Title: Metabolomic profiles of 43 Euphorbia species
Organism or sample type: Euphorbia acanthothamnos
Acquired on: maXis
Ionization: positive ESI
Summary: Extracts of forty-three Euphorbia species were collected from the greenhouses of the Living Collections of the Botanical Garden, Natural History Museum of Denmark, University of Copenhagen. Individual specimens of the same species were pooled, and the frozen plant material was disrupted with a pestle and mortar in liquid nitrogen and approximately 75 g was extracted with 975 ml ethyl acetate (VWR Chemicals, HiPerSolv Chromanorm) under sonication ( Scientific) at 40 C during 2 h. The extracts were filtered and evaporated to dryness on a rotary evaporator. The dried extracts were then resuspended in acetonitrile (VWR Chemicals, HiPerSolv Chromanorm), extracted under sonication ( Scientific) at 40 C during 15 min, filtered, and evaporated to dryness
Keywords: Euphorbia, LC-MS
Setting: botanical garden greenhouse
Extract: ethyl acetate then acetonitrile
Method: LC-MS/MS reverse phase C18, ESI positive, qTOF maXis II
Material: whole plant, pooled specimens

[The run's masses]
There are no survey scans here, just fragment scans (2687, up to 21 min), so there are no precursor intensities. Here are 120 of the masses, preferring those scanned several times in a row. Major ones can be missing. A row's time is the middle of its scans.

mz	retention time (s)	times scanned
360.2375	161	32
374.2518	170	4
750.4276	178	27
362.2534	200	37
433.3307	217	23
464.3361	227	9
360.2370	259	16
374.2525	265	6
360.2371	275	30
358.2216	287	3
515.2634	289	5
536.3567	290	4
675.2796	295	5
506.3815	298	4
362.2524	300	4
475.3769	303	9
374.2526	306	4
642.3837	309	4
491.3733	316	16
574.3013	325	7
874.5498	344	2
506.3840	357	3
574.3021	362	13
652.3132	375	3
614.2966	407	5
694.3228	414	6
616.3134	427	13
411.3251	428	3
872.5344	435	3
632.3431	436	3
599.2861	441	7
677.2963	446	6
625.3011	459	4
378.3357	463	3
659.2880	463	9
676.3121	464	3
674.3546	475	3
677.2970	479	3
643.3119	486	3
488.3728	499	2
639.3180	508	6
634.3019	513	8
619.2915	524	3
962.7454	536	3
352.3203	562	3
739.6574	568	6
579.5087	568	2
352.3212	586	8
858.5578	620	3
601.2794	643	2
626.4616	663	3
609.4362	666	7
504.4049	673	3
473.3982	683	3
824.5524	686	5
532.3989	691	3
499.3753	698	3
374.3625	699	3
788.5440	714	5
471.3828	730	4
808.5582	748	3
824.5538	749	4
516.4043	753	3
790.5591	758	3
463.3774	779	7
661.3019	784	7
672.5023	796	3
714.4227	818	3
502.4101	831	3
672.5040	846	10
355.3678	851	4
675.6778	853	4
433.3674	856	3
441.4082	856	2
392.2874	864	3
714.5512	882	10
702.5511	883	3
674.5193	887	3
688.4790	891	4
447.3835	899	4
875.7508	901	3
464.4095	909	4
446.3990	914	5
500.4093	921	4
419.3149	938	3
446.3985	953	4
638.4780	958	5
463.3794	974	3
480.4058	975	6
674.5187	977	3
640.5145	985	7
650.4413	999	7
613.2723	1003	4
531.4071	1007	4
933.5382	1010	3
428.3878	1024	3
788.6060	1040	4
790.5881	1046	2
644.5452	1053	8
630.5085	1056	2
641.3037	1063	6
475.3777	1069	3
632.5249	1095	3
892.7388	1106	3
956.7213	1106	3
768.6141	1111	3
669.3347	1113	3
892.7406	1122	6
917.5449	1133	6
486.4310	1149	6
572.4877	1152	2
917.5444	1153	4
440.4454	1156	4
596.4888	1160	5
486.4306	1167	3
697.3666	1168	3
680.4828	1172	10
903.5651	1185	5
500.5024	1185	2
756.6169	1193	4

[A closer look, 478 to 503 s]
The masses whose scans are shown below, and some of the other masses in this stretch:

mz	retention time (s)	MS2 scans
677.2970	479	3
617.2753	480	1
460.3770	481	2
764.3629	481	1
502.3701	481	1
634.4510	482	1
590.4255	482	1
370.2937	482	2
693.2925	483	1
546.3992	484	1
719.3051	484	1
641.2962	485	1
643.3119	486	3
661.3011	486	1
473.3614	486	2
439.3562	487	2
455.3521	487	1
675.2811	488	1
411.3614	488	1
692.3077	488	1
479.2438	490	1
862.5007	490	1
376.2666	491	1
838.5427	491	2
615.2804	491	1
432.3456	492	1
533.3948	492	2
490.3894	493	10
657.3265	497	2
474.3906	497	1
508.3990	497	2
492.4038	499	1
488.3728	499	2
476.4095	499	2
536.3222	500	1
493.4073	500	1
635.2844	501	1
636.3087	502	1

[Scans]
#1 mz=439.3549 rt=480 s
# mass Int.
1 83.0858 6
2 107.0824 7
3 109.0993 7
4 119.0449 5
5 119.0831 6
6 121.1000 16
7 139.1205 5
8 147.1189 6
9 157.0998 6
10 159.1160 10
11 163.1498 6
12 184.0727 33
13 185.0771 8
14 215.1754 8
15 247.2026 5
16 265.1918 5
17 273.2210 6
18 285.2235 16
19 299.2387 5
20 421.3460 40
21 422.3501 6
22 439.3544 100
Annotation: Low-mass fragments fit 159.1160 C12H15+, 157.0998 C12H13+. No confident formula. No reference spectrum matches.

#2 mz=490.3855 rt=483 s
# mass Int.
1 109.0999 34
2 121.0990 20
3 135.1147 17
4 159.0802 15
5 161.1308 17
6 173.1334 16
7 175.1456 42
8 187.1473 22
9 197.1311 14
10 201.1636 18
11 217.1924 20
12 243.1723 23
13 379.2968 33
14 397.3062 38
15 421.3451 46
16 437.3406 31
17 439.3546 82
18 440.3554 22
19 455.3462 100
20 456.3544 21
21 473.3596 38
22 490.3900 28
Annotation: C30H52NO4+; most likely C30H48O4 as [M+NH4]+. No structure assigned.

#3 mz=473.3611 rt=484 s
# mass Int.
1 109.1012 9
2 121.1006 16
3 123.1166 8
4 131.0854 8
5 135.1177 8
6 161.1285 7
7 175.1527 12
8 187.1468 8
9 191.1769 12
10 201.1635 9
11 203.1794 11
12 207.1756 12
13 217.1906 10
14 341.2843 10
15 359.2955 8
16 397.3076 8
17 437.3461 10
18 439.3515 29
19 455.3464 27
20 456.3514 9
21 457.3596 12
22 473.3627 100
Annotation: Low-mass fragments fit 131.0854 C10H11+, 123.1166 C9H15+, 109.1012 C8H13+. No confident formula. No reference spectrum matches.

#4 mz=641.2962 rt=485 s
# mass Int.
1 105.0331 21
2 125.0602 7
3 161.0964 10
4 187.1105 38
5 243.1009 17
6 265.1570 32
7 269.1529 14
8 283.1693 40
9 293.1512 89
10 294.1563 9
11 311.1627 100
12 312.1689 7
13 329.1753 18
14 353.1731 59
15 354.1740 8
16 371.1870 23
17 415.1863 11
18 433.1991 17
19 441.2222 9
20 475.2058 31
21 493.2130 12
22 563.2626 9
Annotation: Best ion formula, uncertain: C35H45O11+. (p = 0.60).
Assigned peaks:
563.2626 C33H39O8+ (C2H6O3 lost)
433.1991 C27H29O5+
415.1863 C27H27O4+
353.1731 C22H25O4+
311.1627 C20H23O3+
293.1512 C20H21O2+
269.1529 C18H21O2+
265.1570 C19H21O+
243.1009 C15H15O3+
187.1105 C13H15O+
105.0331 C7H5O+

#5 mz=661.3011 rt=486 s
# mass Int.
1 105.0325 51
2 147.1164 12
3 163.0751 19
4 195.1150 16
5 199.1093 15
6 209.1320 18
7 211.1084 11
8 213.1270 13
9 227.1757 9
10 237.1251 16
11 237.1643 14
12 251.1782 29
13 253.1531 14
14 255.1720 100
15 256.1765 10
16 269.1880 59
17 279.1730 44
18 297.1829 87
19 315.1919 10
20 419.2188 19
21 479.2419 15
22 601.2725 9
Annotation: Low-mass fragments fit 147.1164 C11H15+. No confident formula. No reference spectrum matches.

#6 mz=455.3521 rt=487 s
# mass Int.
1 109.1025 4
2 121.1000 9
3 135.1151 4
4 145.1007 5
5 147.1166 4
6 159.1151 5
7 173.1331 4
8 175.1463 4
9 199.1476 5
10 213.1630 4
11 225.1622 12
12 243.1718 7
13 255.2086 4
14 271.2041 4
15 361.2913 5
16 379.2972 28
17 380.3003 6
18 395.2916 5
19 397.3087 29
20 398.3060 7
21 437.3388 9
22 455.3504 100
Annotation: The ion is C30H47O3+. (p = 1.00).
Assigned peaks:
455.3504 C30H47O3+ precursor
437.3388 C30H45O2+ (H2O lost)
397.3087 C27H41O2+ (C3H6O lost)
395.2916 C27H39O2+ (C3H8O lost)
379.2972 C27H39O+ (C3H8O2 lost)
271.2041 C19H27O+
255.2086 C19H27+
243.1718 C17H23O+
225.1622 C17H21+
213.1630 C16H21+
199.1476 C15H19+
175.1463 C13H19+
159.1151 C12H15+
147.1166 C11H15+
145.1007 C11H13+
135.1151 C10H15+

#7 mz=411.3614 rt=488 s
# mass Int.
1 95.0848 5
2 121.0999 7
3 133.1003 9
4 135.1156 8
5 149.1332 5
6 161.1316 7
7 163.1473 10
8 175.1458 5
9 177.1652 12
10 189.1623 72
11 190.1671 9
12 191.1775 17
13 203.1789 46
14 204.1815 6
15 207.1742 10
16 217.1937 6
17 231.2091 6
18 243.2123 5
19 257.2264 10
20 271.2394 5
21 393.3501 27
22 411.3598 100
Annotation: The ion is C29H47O+. (p = 0.98).
Assigned peaks:
411.3598 C29H47O+ precursor
393.3501 C29H45+ (H2O lost)
271.2394 C20H31+
231.2091 C17H27+
217.1937 C16H25+
203.1789 C15H23+
191.1775 C14H23+
189.1623 C14H21+
163.1473 C12H19+
135.1156 C10H15+
133.1003 C10H13+
95.0848 C7H11+

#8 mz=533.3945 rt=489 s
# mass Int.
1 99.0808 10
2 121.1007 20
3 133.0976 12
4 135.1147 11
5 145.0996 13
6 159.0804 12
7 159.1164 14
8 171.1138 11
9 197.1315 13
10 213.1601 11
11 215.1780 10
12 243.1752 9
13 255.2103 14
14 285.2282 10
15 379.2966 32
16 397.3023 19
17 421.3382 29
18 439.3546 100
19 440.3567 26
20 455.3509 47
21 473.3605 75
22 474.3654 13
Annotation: Low-mass fragments fit 159.1164 C12H15+, 145.0996 C11H13+. Tentative formulas, best first: C31H53N2O5+, score 0.42. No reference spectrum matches.

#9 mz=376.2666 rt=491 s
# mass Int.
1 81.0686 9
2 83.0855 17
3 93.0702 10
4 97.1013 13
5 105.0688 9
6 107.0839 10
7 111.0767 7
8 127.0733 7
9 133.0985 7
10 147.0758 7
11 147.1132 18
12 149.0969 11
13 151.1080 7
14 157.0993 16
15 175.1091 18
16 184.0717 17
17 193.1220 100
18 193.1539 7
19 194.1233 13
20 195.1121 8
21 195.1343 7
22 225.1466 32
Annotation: Low-mass fragments fit 147.0758 C5H11N2O3+, 105.0688 C8H9+, 83.0855 C6H11+. No confident formula. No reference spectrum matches.

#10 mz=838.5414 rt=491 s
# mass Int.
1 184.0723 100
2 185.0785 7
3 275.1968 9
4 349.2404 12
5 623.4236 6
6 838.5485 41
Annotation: The ion is best explained as C49H77NO8P+.
Assigned peaks:
184.0723 C5H15NO4P+

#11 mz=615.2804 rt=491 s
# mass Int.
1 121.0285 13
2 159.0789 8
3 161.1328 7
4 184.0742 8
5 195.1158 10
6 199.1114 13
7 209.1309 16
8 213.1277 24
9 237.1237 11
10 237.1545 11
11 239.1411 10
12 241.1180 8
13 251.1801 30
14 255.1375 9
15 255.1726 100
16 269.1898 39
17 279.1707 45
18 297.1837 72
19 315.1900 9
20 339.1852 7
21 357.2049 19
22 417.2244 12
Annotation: The ion is C33H43O11+. (p = 0.91).
Assigned peaks:
417.2244 C24H33O6+
357.2049 C22H29O4+
297.1837 C20H25O2+
255.1726 C18H23O+
255.1375 C17H19O2+
239.1411 C17H19O+
209.1309 C16H17+
199.1114 C14H15O+
195.1158 C15H15+
159.0789 C11H11O+
121.0285 C7H5O2+

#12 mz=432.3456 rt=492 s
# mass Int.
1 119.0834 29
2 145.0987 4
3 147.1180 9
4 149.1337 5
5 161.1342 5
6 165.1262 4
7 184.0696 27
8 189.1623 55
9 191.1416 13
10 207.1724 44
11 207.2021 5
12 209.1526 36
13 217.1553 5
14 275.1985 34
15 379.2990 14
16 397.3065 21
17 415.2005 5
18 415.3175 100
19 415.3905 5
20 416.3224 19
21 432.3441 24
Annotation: C27H46NO3+; most likely C27H42O3 as [M+NH4]+. No structure assigned. (p = 0.95).
Assigned peaks:
432.3441 C27H46NO3+ precursor
415.3175 C27H43O3+ (NH3 lost)
397.3065 C27H41O2+ (H2O + NH3 lost)
275.1985 C18H27O2+
209.1526 C13H21O2+
207.1724 C14H23O+
191.1416 C13H19O+
189.1623 C14H21+
165.1262 C11H17O+

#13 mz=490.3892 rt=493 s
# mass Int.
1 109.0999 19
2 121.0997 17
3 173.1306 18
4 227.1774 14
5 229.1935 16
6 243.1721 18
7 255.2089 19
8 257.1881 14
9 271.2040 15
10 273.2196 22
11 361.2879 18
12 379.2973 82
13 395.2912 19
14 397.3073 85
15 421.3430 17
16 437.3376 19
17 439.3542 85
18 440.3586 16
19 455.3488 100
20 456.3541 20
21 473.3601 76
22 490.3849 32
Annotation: Best ion formula, uncertain: C30H52NO4+. (p = 0.75).
Assigned peaks:
490.3849 C30H52NO4+ precursor
473.3601 C30H49O4+ (NH3 lost)
455.3488 C30H47O3+ (H2O + NH3 lost)
437.3376 C30H45O2+ (2 H2O + NH3 lost)
397.3073 C27H41O2+
395.2912 C27H39O2+
379.2973 C27H39O+
361.2879 C27H37+
273.2196 C19H29O+
271.2040 C19H27O+
257.1881 C18H25O+
255.2089 C19H27+
243.1721 C17H23O+
229.1935 C17H25+
227.1774 C17H23+
173.1306 C13H17+
109.0999 C8H13+

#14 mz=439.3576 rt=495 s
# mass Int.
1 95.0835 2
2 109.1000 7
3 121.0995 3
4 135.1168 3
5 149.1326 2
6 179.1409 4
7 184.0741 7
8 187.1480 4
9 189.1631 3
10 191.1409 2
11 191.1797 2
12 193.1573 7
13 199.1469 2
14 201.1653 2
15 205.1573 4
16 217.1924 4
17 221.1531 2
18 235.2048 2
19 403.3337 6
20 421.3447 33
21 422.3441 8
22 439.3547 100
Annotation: The ion is C30H47O2+. (p = 1.00). Likely class: Prenol lipids.
Assigned peaks:
439.3547 C30H47O2+ precursor
421.3447 C30H45O+ (H2O lost)
403.3337 C30H43+ (2 H2O lost)
235.2048 C16H27O+
221.1531 C14H21O2+
205.1573 C14H21O+
199.1469 C15H19+
193.1573 C13H21O+
191.1409 C13H19O+
189.1631 C14H21+
179.1409 C12H19O+
135.1168 C10H15+
109.1000 C8H13+

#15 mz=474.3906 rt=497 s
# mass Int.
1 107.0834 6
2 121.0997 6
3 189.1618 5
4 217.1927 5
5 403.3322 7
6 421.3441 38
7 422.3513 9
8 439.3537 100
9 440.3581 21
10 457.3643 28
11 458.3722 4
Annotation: C30H52NO3+; most likely C30H48O3 as [M+NH4]+. No structure assigned. (p = 0.97).
Assigned peaks:
457.3643 C30H49O3+ (NH3 lost)
439.3537 C30H47O2+ (H2O + NH3 lost)
421.3441 C30H45O+ (2 H2O + NH3 lost)
403.3322 C30H43+
217.1927 C16H25+
189.1618 C14H21+

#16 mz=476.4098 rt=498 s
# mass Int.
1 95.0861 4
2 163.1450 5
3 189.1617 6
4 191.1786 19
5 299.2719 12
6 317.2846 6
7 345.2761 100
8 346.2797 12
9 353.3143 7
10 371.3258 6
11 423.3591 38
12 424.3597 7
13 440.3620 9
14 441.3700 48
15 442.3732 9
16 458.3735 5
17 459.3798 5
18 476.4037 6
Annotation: C30H54NO3+; most likely C30H50O3 as [M+NH4]+. No structure assigned. (p = 0.96).
Assigned peaks:
476.4037 C30H54NO3+ precursor
459.3798 C30H51O3+ (NH3 lost)
441.3700 C30H49O2+ (H2O + NH3 lost)
423.3591 C30H47O+ (2 H2O + NH3 lost)
345.2761 C23H37O2+
299.2719 C22H35+
191.1786 C14H23+
189.1617 C14H21+

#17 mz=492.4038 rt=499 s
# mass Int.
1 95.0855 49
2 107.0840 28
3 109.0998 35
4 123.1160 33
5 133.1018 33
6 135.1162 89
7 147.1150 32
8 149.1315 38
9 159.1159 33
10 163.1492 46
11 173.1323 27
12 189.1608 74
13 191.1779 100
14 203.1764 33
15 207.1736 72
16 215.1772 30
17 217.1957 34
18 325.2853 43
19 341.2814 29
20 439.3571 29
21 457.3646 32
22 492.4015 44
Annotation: C30H54NO4+; most likely C30H50O4 as [M+NH4]+. No structure assigned. (p = 0.96). Likely class: Prenol lipids.
Assigned peaks:
492.4015 C30H54NO4+ precursor
457.3646 C30H49O3+ (H2O + NH3 lost)
215.1772 C16H23+
207.1736 C14H23O+
191.1779 C14H23+
173.1323 C13H17+
159.1159 C12H15+
149.1315 C11H17+
147.1150 C11H15+
135.1162 C10H15+
123.1160 C9H15+
109.0998 C8H13+
107.0840 C8H11+
95.0855 C7H11+

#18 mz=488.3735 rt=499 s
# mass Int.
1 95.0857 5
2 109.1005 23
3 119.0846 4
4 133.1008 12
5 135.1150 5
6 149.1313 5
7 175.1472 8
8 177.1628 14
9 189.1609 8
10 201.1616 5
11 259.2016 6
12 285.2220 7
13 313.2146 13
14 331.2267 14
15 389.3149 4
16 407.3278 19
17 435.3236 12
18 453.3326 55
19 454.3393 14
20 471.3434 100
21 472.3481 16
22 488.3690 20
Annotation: C30H50NO4+; most likely C30H46O4 as [M+NH4]+. No structure assigned. (p = 0.96).
Assigned peaks:
488.3690 C30H50NO4+ precursor
471.3434 C30H47O4+ (NH3 lost)
454.3393 C30H46O3+•
453.3326 C30H45O3+ (H2O + NH3 lost)
435.3236 C30H43O2+ (2 H2O + NH3 lost)
407.3278 C29H43O+
313.2146 C21H29O2+
201.1616 C15H21+
177.1628 C13H21+
175.1472 C13H19+
149.1313 C11H17+
135.1150 C10H15+
133.1008 C10H13+
119.0846 C9H11+
109.1005 C8H13+
95.0857 C7H11+

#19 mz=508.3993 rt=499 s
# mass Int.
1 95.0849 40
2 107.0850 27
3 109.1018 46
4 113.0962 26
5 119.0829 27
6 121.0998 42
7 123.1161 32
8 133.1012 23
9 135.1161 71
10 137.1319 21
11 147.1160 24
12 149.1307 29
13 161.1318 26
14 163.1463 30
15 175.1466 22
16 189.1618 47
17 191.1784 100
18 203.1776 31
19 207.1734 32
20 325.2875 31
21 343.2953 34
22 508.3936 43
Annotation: C30H54NO5+; most likely C30H50O5 as [M+NH4]+. No structure assigned. (p = 0.93).
Assigned peaks:
508.3936 C30H54NO5+ precursor
207.1734 C14H23O+
203.1776 C15H23+
191.1784 C14H23+
189.1618 C14H21+
175.1466 C13H19+
163.1463 C12H19+
149.1307 C11H17+
147.1160 C11H15+
137.1319 C10H17+
135.1161 C10H15+
133.1012 C10H13+
123.1161 C9H15+
113.0962 C7H13O+
107.0850 C8H11+
95.0849 C7H11+

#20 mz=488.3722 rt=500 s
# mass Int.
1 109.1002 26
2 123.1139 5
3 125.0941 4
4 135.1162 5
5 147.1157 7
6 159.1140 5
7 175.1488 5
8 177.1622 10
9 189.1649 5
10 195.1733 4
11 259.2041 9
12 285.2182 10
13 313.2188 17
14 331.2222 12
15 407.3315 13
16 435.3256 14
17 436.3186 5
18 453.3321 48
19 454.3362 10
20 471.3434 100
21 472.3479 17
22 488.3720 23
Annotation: C30H50NO4+; most likely C30H46O4 as [M+NH4]+. No structure assigned. (p = 0.97).
Assigned peaks:
488.3720 C30H50NO4+ precursor
471.3434 C30H47O4+ (NH3 lost)
453.3321 C30H45O3+ (H2O + NH3 lost)
436.3186 C29H42NO2+
285.2182 C20H29O+
259.2041 C18H27O+
195.1733 C13H23O+
177.1622 C13H21+
147.1157 C11H15+
135.1162 C10H15+
109.1002 C8H13+

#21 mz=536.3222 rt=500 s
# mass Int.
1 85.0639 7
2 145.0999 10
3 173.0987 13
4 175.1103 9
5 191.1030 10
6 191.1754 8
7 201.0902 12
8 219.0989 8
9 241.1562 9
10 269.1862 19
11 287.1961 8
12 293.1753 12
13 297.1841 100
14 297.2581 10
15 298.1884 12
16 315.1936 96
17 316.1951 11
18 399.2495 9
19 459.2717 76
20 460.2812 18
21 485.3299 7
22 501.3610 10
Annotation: Low-mass fragments fit 145.0999 C11H13+. No confident formula. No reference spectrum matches.

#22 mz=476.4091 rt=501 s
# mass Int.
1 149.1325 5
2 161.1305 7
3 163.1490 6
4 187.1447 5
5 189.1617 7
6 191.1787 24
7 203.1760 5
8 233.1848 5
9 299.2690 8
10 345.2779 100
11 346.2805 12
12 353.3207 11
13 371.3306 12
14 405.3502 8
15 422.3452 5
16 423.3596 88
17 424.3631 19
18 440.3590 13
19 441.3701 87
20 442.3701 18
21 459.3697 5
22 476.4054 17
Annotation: C30H54NO3+; most likely C30H50O3 as [M+NH4]+. No structure assigned. (p = 0.97).
Assigned peaks:
476.4054 C30H54NO3+ precursor
441.3701 C30H49O2+ (H2O + NH3 lost)
423.3596 C30H47O+ (2 H2O + NH3 lost)
405.3502 C30H45+
345.2779 C23H37O2+
191.1787 C14H23+
189.1617 C14H21+
149.1325 C11H17+

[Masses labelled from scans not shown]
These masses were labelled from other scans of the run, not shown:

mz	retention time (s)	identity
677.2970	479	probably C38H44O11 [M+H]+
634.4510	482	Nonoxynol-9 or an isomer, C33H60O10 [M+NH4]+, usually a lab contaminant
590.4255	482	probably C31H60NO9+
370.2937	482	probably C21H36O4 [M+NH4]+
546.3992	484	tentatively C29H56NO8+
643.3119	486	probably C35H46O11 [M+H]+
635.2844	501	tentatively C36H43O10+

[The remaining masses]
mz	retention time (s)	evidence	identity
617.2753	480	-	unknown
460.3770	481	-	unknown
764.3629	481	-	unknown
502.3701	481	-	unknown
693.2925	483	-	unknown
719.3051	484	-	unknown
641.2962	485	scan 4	tentatively C35H45O11+
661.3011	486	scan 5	unknown
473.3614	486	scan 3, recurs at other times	unknown (perhaps background, or a peak's tail)
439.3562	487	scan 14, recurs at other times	C30H47O2+ (perhaps background, or a peak's tail)
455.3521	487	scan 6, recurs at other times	C30H47O3+ (perhaps background, or a peak's tail)
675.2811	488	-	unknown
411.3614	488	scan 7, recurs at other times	C29H47O+ (perhaps background, or a peak's tail)
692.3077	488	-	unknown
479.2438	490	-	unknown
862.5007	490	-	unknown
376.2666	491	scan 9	unknown
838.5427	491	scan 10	C49H77NO8P+
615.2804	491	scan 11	C33H43O11+
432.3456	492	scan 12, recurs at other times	probably C27H42O3 [M+NH4]+ (perhaps background, or a peak's tail)
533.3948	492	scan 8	unknown
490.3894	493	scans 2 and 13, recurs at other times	probably C30H48O4 [M+NH4]+ (perhaps background, or a peak's tail)
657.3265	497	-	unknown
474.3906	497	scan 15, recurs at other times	probably C30H48O3 [M+NH4]+ (perhaps background, or a peak's tail)
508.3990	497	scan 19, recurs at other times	probably C30H50O5 [M+NH4]+ (perhaps background, or a peak's tail)
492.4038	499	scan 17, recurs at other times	probably C30H50O4 [M+NH4]+ (perhaps background, or a peak's tail)
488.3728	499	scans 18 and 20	probably C30H46O4 [M+NH4]+
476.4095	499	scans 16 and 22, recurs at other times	probably C30H50O3 [M+NH4]+ (perhaps background, or a peak's tail)
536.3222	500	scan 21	unknown
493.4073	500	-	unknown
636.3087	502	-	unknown